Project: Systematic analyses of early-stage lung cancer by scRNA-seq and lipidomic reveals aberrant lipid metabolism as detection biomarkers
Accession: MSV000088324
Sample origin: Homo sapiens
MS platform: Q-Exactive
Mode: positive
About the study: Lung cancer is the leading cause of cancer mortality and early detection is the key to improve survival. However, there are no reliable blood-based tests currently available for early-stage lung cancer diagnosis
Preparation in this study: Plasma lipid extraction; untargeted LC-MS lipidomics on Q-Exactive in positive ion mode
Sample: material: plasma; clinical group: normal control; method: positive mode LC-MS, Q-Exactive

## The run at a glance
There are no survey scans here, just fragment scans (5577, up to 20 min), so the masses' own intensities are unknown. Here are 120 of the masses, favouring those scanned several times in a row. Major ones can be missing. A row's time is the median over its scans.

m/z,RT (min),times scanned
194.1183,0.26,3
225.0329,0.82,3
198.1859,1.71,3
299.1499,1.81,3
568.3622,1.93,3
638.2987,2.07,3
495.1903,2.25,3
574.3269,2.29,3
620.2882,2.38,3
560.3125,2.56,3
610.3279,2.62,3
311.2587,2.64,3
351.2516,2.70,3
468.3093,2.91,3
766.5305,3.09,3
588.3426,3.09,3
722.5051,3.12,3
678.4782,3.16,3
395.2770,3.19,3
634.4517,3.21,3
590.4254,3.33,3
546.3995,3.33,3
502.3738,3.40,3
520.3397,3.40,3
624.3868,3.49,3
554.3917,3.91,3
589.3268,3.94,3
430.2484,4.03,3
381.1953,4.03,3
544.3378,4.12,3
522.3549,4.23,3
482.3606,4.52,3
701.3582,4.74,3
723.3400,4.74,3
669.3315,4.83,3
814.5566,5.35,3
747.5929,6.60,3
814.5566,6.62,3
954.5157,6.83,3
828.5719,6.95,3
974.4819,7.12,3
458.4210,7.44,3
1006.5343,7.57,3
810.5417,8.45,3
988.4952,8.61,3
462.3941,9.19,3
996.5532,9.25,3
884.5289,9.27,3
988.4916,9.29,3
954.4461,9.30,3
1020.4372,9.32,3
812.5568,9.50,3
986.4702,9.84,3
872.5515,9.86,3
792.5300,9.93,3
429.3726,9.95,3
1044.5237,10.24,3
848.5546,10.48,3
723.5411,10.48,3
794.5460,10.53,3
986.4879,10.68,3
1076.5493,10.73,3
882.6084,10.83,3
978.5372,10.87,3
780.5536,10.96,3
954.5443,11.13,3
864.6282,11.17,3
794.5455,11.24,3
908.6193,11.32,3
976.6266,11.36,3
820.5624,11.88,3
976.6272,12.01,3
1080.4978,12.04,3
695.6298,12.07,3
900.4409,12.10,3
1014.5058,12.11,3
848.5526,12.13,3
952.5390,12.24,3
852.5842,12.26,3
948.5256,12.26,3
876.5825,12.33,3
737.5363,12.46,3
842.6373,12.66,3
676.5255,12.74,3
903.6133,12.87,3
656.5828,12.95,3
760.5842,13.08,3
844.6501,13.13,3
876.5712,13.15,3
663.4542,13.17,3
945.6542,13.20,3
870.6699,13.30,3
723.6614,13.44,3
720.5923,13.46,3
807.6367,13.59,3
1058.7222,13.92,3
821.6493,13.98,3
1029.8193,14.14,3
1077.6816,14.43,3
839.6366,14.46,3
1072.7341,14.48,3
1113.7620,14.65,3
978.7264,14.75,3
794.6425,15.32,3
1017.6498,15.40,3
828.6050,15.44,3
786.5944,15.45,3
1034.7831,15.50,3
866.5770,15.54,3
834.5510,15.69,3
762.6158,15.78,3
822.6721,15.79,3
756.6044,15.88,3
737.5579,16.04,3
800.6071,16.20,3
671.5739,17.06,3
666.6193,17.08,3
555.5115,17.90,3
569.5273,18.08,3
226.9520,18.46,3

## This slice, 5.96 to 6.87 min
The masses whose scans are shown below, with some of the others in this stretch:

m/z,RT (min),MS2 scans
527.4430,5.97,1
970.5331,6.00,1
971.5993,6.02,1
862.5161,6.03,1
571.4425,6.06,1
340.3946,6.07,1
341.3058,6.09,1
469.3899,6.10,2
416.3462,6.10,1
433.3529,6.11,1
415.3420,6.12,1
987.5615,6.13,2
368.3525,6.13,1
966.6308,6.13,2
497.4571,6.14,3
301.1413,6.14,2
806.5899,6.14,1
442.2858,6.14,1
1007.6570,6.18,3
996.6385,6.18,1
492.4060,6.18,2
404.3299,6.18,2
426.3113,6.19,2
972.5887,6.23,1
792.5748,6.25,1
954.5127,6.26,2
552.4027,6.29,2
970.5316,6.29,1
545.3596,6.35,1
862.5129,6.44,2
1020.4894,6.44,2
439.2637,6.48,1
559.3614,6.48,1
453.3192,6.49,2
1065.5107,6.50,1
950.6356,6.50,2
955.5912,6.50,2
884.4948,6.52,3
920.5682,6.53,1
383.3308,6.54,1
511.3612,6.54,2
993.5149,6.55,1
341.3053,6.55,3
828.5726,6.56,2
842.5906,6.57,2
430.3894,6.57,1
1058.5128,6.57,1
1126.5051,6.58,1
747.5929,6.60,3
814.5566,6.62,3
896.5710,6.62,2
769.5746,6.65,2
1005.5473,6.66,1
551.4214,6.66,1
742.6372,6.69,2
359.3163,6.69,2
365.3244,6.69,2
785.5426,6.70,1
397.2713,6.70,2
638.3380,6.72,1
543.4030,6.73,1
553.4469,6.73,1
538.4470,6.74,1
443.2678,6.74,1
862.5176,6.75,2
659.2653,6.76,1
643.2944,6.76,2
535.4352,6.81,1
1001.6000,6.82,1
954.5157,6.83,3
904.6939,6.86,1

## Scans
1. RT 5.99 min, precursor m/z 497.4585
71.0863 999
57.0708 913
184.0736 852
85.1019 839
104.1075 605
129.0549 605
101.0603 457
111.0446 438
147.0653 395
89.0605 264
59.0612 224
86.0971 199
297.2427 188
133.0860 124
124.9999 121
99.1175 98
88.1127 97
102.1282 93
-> Low-mass fragments fit 104.1075 C5H14NO+, 102.1282 C6H16N+, 99.1175 C7H15+, 89.0605 C4H9O2+, 88.1127 C5H14N+, 86.0971 C5H12N+, 85.1019 C6H13+, 71.0863 C5H11+, 59.0612 C2H7N2+, 57.0708 C4H9+. Commonly read as 104.1075 (choline), 89.0605 (polyethylene glycol unit), though other structures fit. Formula: undetermined. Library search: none.

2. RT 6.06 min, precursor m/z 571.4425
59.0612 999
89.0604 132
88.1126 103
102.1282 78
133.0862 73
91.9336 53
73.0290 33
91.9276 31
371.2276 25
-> Low-mass fragments fit 102.1282 C6H16N+, 89.0604 C4H9O2+, 88.1126 C5H14N+, 59.0612 C2H7N2+. Formula: undetermined. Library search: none.

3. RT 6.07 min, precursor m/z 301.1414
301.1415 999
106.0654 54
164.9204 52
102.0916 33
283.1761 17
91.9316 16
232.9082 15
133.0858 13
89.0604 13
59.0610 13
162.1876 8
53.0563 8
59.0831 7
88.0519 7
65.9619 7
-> Low-mass fragments fit 106.0654 C7H8N+, 89.0604 C4H9O2+, 59.0610 C2H7N2+. Commonly read as 89.0604 (polyethylene glycol unit), though other structures fit. Formula: undetermined. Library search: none.

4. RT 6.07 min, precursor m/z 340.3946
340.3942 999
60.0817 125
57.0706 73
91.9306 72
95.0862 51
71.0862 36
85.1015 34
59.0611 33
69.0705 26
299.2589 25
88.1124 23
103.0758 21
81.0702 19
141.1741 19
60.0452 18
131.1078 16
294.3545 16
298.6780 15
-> Tentative composition C23H50N+.

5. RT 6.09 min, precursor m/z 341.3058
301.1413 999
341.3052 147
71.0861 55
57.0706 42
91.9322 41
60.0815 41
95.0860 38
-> Composition C21H41O3+; not identified further. Much of the strong signal is not assigned to this ion.

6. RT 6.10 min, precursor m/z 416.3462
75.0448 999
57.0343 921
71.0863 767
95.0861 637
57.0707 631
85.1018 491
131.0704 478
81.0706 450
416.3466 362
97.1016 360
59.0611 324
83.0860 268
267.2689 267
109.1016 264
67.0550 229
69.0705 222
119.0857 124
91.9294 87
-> Tentative composition C24H47O5+.

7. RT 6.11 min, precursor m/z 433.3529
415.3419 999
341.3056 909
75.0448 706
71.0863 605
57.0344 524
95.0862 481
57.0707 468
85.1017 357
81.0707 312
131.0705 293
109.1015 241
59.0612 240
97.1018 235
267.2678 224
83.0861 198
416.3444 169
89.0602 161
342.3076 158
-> [M+H]+ of C24H48O6; a weak lead is 3-(2,3-Dihydroxypropoxy)-2-hydroxypropyl stearate, CCCCCCCCCCCCCCCCCC(=O)OCC(O)COCC(O)CO or something close to it.
Assigned peaks:
  m/z 57.0344 C3H5O+
  m/z 57.0707 C4H9+
  m/z 71.0863 C5H11+
  m/z 75.0448 C3H7O2+
  m/z 81.0707 C6H9+
  m/z 83.0861 C6H11+
  m/z 85.1017 C6H13+
  m/z 95.0862 C7H11+
  m/z 97.1018 C7H13+
  m/z 109.1015 C8H13+
  m/z 131.0705 C6H11O3+
  m/z 267.2678 C18H35O+
  m/z 341.3056 C21H41O3+ (loss of C3H8O3)
  m/z 415.3419 C24H47O5+ (loss of H2O)

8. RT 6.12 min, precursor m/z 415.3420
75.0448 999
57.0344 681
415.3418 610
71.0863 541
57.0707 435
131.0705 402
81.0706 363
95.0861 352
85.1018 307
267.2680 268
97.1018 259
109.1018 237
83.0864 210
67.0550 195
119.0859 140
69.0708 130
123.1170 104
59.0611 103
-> Elutes with scan 7, and the two masses fit one molecule, C24H48O6, as [M+H]+ there and [M+H-H2O]+ here. That would make the ion C24H47O5+.
Assigned peaks:
  m/z 57.0344 C3H5O+
  m/z 57.0707 C4H9+
  m/z 67.0550 C5H7+
  m/z 69.0708 C5H9+
  m/z 71.0863 C5H11+
  m/z 75.0448 C3H7O2+
  m/z 81.0706 C6H9+
  m/z 83.0864 C6H11+
  m/z 85.1018 C6H13+
  m/z 95.0861 C7H11+
  m/z 97.1018 C7H13+
  m/z 109.1018 C8H13+
  m/z 119.0859 C9H11+
  m/z 123.1170 C9H15+
  m/z 131.0705 C6H11O3+
  m/z 267.2680 C18H35O+
  m/z 415.3418 C24H47O5+ precursor
Chance of each structure for C24H48O6 [M+H-H2O]+:
  3-(2,3-Dihydroxypropoxy)-2-hydroxypropyl stearate, CCCCCCCCCCCCCCCCCC(=O)OCC(O)COCC(O)CO: 11%
  [2-(2,3-dihydroxypropoxy)-3-hydroxypropyl] octadecanoate, CCCCCCCCCCCCCCCCCC(=O)OCC(CO)OCC(O)CO: 3%
  something else: 86%

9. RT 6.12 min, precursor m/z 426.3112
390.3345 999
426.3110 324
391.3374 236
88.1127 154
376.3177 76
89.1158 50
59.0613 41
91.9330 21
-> Precursor loses HCl to 390.3345. Low-mass fragments fit 88.1127 C5H14N+. Formula: undetermined. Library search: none.

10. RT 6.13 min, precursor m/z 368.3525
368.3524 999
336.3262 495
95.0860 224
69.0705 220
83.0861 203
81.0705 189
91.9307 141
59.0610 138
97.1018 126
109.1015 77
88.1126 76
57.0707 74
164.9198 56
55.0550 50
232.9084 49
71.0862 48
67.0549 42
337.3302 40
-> C23H46NO2+; most likely C23H45NO2 as [M+H]+. No structure assigned. A better scan would help confirm this.
Assigned peaks:
  m/z 55.0550 C4H7+
  m/z 57.0707 C4H9+
  m/z 67.0549 C5H7+
  m/z 69.0705 C5H9+
  m/z 71.0862 C5H11+
  m/z 81.0705 C6H9+
  m/z 83.0861 C6H11+
  m/z 88.1126 C5H14N+
  m/z 95.0860 C7H11+
  m/z 97.1018 C7H13+
  m/z 109.1015 C8H13+
  m/z 336.3262 C22H42NO+ (loss of CH4O)
  m/z 368.3524 C23H46NO2+ precursor

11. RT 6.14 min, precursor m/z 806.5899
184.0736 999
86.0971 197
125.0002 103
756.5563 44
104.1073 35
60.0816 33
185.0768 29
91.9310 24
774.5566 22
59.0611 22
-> Tentatively the lipid PC 35:1;O2 (C43H84NO10P, [M+H]+).
Assigned peaks:
  m/z 86.0971 C5H12N+
  m/z 125.0002 C2H6O4P+
  m/z 756.5563 C42H79NO8P+

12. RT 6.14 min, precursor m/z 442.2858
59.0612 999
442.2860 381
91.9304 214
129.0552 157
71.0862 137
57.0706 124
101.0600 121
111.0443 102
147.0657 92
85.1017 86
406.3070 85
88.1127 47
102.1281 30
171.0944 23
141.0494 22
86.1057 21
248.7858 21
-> Low-mass fragments fit 85.1017 C6H13+, 71.0862 C5H11+, 59.0612 C2H7N2+, 57.0706 C4H9+. Formula: undetermined. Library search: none.

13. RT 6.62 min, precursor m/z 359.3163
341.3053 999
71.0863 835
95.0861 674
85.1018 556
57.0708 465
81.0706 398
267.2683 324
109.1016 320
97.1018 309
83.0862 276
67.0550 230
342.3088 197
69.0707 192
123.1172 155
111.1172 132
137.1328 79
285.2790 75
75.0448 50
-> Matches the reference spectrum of MG 18:0: C21H42O4, ion [M+H]+. Class: monoacylglycerol.
Assigned peaks:
  m/z 57.0708 C4H9+
  m/z 67.0550 C5H7+
  m/z 69.0707 C5H9+
  m/z 71.0863 C5H11+
  m/z 75.0448 C3H7O2+
  m/z 81.0706 C6H9+
  m/z 83.0862 C6H11+
  m/z 85.1018 C6H13+
  m/z 95.0861 C7H11+
  m/z 97.1018 C7H13+
  m/z 109.1016 C8H13+
  m/z 111.1172 C8H15+
  m/z 123.1172 C9H15+
  m/z 137.1328 C10H17+
  m/z 267.2683 C18H35O+ (loss of C3H8O3)
  m/z 285.2790 C18H37O2+ (loss of C3H6O2)
  m/z 341.3053 C21H41O3+ (loss of H2O)

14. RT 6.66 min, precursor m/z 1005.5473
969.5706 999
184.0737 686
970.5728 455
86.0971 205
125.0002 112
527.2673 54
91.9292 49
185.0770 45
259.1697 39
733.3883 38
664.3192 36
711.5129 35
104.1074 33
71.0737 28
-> Precursor loses HCl to 969.5706. Low-mass fragments fit 86.0971 C5H12N+. Formula: undetermined. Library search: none.

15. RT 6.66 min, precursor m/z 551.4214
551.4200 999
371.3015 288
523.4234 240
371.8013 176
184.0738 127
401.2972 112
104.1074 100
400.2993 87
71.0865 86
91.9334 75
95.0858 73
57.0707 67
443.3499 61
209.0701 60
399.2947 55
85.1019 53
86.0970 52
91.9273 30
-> Tentative composition C28H60N2O6P+. A better scan would help confirm this.

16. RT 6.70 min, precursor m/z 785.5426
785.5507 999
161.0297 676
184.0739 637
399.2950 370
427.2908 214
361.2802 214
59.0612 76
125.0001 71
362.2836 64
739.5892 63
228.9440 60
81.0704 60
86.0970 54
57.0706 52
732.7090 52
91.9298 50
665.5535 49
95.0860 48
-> Tentative composition C42H78N2O9P+. A better scan would help confirm this.
Assigned peaks:
  m/z 57.0706 C4H9+
  m/z 59.0612 C2H7N2+
  m/z 81.0704 C6H9+
  m/z 86.0970 C5H12N+
  m/z 95.0860 C7H11+
  m/z 125.0001 C2H6O4P+
  m/z 785.5507 C42H78N2O9P+ precursor

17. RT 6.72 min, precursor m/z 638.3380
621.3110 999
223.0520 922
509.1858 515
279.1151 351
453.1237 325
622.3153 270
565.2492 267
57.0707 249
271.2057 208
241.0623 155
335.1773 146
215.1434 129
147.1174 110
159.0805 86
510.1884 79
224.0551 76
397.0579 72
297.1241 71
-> [M+NH4]+ of C33H50O7P2; best candidate, uncertain: CC(C)(C)c1ccc(OP2OCC3(CO2)COP(=O)(Oc2ccc(C(C)(C)C)cc2C(C)(C)C)OC3)c(C(C)(C)C)c1.
Assigned peaks:
  m/z 57.0707 C4H9+
  m/z 147.1174 C11H15+
  m/z 159.0805 C11H11O+
  m/z 215.1434 C15H19O+
  m/z 241.0623 C11H14O4P+
  m/z 271.2057 C19H27O+
  m/z 453.1237 C21H27O7P2+
  m/z 509.1858 C25H35O7P2+
  m/z 565.2492 C29H43O7P2+ (loss of C4H11N)
  m/z 621.3110 C33H51O7P2+ (loss of NH3)
Chance of each structure for C33H50O7P2 [M+NH4]+:
  CC(C)(C)c1ccc(OP2OCC3(CO2)COP(=O)(Oc2ccc(C(C)(C)C)cc2C(C)(C)C)OC3)c(C(C)(C)C)c1: 55%
  something else: 45%

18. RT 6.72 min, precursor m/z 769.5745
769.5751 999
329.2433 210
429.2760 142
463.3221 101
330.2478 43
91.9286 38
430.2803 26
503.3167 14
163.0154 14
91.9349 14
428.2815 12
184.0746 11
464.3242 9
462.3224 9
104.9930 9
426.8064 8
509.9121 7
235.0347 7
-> Tentative composition C42H83NaO8P+. Another ion of the same compound would help confirm this.

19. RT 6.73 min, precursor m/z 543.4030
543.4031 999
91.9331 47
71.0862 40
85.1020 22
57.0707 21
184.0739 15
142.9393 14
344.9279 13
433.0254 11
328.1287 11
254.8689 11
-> Low-mass fragments fit 85.1020 C6H13+, 71.0862 C5H11+, 57.0707 C4H9+. Formula: undetermined. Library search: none.

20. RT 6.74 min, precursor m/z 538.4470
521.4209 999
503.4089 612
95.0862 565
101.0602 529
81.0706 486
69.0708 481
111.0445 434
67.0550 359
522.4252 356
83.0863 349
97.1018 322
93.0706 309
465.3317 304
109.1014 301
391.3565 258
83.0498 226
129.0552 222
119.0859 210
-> Tentative composition C32H60NO5+. A better scan would help confirm this.
Assigned peaks:
  m/z 67.0550 C5H7+
  m/z 69.0708 C5H9+
  m/z 81.0706 C6H9+
  m/z 83.0498 C5H7O+
  m/z 83.0863 C6H11+
  m/z 93.0706 C7H9+
  m/z 95.0862 C7H11+
  m/z 97.1018 C7H13+
  m/z 101.0602 C5H9O2+
  m/z 109.1014 C8H13+
  m/z 111.0445 C6H7O2+
  m/z 119.0859 C9H11+
  m/z 129.0552 C6H9O3+
  m/z 391.3565 C26H47O2+
  m/z 503.4089 C32H55O4+ (loss of H2O + NH3)
  m/z 521.4209 C32H57O5+ (loss of NH3)

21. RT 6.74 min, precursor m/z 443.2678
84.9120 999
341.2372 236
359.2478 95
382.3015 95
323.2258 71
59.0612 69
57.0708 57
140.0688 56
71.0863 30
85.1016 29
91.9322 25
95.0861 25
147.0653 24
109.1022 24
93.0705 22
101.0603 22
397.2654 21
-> Low-mass fragments fit 59.0612 C2H7N2+, 57.0708 C4H9+. Formula: undetermined. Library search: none.

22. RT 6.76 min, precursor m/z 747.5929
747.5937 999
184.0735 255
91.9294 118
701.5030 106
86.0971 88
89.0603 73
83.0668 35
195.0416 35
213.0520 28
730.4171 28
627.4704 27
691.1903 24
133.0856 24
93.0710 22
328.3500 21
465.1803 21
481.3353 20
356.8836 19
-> Low-mass fragments fit 93.0710 C7H9+, 89.0603 C4H9O2+, 86.0971 C5H12N+. Commonly read as 89.0603 (polyethylene glycol unit), though other structures fit. Formula: undetermined. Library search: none.

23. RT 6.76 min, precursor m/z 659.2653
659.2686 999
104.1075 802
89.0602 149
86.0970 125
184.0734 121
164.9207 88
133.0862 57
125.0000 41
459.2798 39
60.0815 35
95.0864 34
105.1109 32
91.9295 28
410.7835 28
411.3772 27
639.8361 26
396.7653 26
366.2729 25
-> Comes out with scan 17, and together they fit one molecule, C33H50O7P2, as [M+NH4]+ there and [M+K]+ here. Without that clue: Low-mass fragments fit 104.1075 C5H14NO+, 89.0602 C4H9O2+, 86.0970 C5H12N+. Commonly read as 104.1075 (choline), 89.0602 (polyethylene glycol unit), though other structures fit. Formula: undetermined. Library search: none.

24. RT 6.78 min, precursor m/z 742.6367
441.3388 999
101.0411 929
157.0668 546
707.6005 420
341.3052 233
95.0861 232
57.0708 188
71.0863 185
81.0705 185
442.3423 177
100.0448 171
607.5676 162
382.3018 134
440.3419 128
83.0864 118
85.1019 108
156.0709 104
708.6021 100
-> [M+NH4]+ of DG 18:0_26:6, C47H80O5 (rule-based lipid annotation).
Assigned peaks:
  m/z 57.0708 C4H9+
  m/z 71.0863 C5H11+
  m/z 81.0705 C6H9+
  m/z 83.0864 C6H11+
  m/z 85.1019 C6H13+
  m/z 95.0861 C7H11+
  m/z 341.3052 C21H41O3+
  m/z 440.3419 C25H46NO5+
  m/z 441.3388 C29H45O3+
  m/z 607.5676 C39H75O4+
  m/z 707.6005 C47H79O4+ (loss of H2O + NH3)

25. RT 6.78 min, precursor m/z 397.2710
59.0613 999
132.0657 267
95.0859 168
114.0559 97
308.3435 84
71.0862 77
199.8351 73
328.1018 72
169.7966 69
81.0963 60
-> Elutes with scan 13, and together they fit one molecule, C21H42O4, as [M+H]+ there and [M+K]+ here. So this ion is probably C21H42KO4+.

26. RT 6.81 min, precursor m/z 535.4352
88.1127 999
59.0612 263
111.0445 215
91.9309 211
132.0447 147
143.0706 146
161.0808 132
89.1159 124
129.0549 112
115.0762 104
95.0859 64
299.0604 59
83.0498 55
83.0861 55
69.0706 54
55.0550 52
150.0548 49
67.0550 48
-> Low-mass fragments fit 95.0859 C7H11+, 88.1127 C5H14N+, 83.0861 C6H11+, 69.0706 C5H9+, 59.0612 C2H7N2+, 55.0550 C4H7+. Formula: undetermined. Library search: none.

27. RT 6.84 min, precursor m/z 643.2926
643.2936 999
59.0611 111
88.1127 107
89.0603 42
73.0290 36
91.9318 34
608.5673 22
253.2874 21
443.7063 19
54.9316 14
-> Comes out with scan 17, and the two masses fit one molecule, C33H50O7P2, as [M+NH4]+ there and [M+Na]+ here. That would make the ion C33H50NaO7P2+.

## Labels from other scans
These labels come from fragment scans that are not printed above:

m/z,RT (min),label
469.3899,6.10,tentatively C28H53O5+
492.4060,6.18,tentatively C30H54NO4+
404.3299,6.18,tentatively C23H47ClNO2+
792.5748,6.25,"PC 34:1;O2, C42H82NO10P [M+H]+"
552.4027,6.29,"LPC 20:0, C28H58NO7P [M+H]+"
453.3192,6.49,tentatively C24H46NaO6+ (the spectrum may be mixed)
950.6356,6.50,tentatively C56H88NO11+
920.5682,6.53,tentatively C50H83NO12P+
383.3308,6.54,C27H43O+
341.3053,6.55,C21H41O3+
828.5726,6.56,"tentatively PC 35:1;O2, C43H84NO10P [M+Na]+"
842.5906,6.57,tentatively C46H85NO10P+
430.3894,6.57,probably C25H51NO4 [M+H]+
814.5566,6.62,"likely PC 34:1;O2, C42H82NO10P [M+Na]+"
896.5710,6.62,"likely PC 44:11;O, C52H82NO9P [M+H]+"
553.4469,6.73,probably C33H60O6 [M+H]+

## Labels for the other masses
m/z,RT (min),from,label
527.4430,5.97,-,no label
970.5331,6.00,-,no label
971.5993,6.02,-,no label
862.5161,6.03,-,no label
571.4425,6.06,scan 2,no label
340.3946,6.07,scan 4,tentatively C23H50N+
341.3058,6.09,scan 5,probably C21H41O3+ (the spectrum may be mixed)
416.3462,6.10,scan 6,perhaps an isotope peak of C24H47O5+
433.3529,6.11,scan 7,"tentatively 3-(2,3-Dihydroxypropoxy)-2-hydroxypropyl stearate or an isomer, C24H48O6 [M+H]+, usually a lab contaminant"
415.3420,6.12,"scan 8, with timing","probably [M+H-H2O]+ of the molecule that gives 433.3529 (C24H48O6), usually a lab contaminant"
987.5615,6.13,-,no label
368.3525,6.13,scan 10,probably C23H45NO2 [M+H]+
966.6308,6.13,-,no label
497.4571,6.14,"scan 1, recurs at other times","no label (perhaps background, or a peak's tail)"
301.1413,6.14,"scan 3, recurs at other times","no label (perhaps background, or a peak's tail)"
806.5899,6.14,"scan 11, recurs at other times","tentatively PC 35:1;O2, C43H84NO10P [M+H]+ (perhaps background, or a peak's tail)"
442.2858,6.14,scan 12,no label
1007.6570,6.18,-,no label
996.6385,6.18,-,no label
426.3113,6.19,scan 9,no label
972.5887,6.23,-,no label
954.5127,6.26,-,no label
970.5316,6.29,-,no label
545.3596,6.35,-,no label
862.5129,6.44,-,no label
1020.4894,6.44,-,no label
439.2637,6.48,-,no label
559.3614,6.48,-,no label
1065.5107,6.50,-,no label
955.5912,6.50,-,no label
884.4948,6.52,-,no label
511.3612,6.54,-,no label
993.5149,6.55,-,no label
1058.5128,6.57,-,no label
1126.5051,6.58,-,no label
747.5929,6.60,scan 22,no label
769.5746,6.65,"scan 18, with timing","tentatively C42H83NaO8P+, though it may just be [M+2Na-H]+ of the molecule that gives 742.6372 (DG 18:0_26:6)"
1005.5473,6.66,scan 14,no label
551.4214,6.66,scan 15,tentatively C28H60N2O6P+
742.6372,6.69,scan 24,"DG 18:0_26:6, C47H80O5 [M+NH4]+"
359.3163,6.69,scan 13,"putatively MG 18:0, C21H42O4 [M+H]+"
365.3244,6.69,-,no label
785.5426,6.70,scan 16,tentatively C42H78N2O9P+
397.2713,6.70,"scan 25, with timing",probably [M+K]+ of the molecule that gives 359.3163 (putatively MG 18:0)
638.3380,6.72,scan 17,"tentatively CC(C)(C)c1ccc(OP2OCC3(CO2)COP(=O)(Oc2ccc(C(C)(C)C)cc2C(C)(C)C)OC3)c(C(C)(C)C)c1, C33H50O7P2 [M+NH4]+, usually a lab contaminant"
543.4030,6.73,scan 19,no label
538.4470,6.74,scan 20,tentatively C32H60NO5+
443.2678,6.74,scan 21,no label
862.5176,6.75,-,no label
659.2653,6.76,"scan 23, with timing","probably [M+K]+ of the molecule that gives 638.3380 (C33H50O7P2), usually a lab contaminant"
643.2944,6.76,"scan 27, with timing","probably [M+Na]+ of the molecule that gives 638.3380 (C33H50O7P2), usually a lab contaminant"
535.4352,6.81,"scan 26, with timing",probably [M+H-H2O]+ of the molecule that gives 553.4469 (C33H60O6)
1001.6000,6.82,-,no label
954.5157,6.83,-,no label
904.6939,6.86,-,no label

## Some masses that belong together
- At 6.11 min, 2 masses probably come from one molecule, tentatively 3-(2,3-Dihydroxypropoxy)-2-hydroxypropyl stearate or an isomer (C24H48O6), usually a lab contaminant: 433.3529 [M+H]+ and 415.3420 [M+H-H2O]+.
- At 6.69 min, 2 masses probably come from one molecule, putatively MG 18:0 (C21H42O4): 359.3163 [M+H]+ and 397.2713 [M+K]+.
- At 6.72 min, 3 masses probably come from one molecule, tentatively CC(C)(C)c1ccc(OP2OCC3(CO2)COP(=O)(Oc2ccc(C(C)(C)C)cc2C(C)(C)C)OC3)c(C(C)(C)C)c1 (C33H50O7P2), usually a lab contaminant: 638.3380 [M+NH4]+, 643.2944 [M+Na]+ and 659.2653 [M+K]+.
- At 6.73 min, 2 masses probably come from one molecule, C33H60O6: 553.4469 [M+H]+ and 535.4352 [M+H-H2O]+.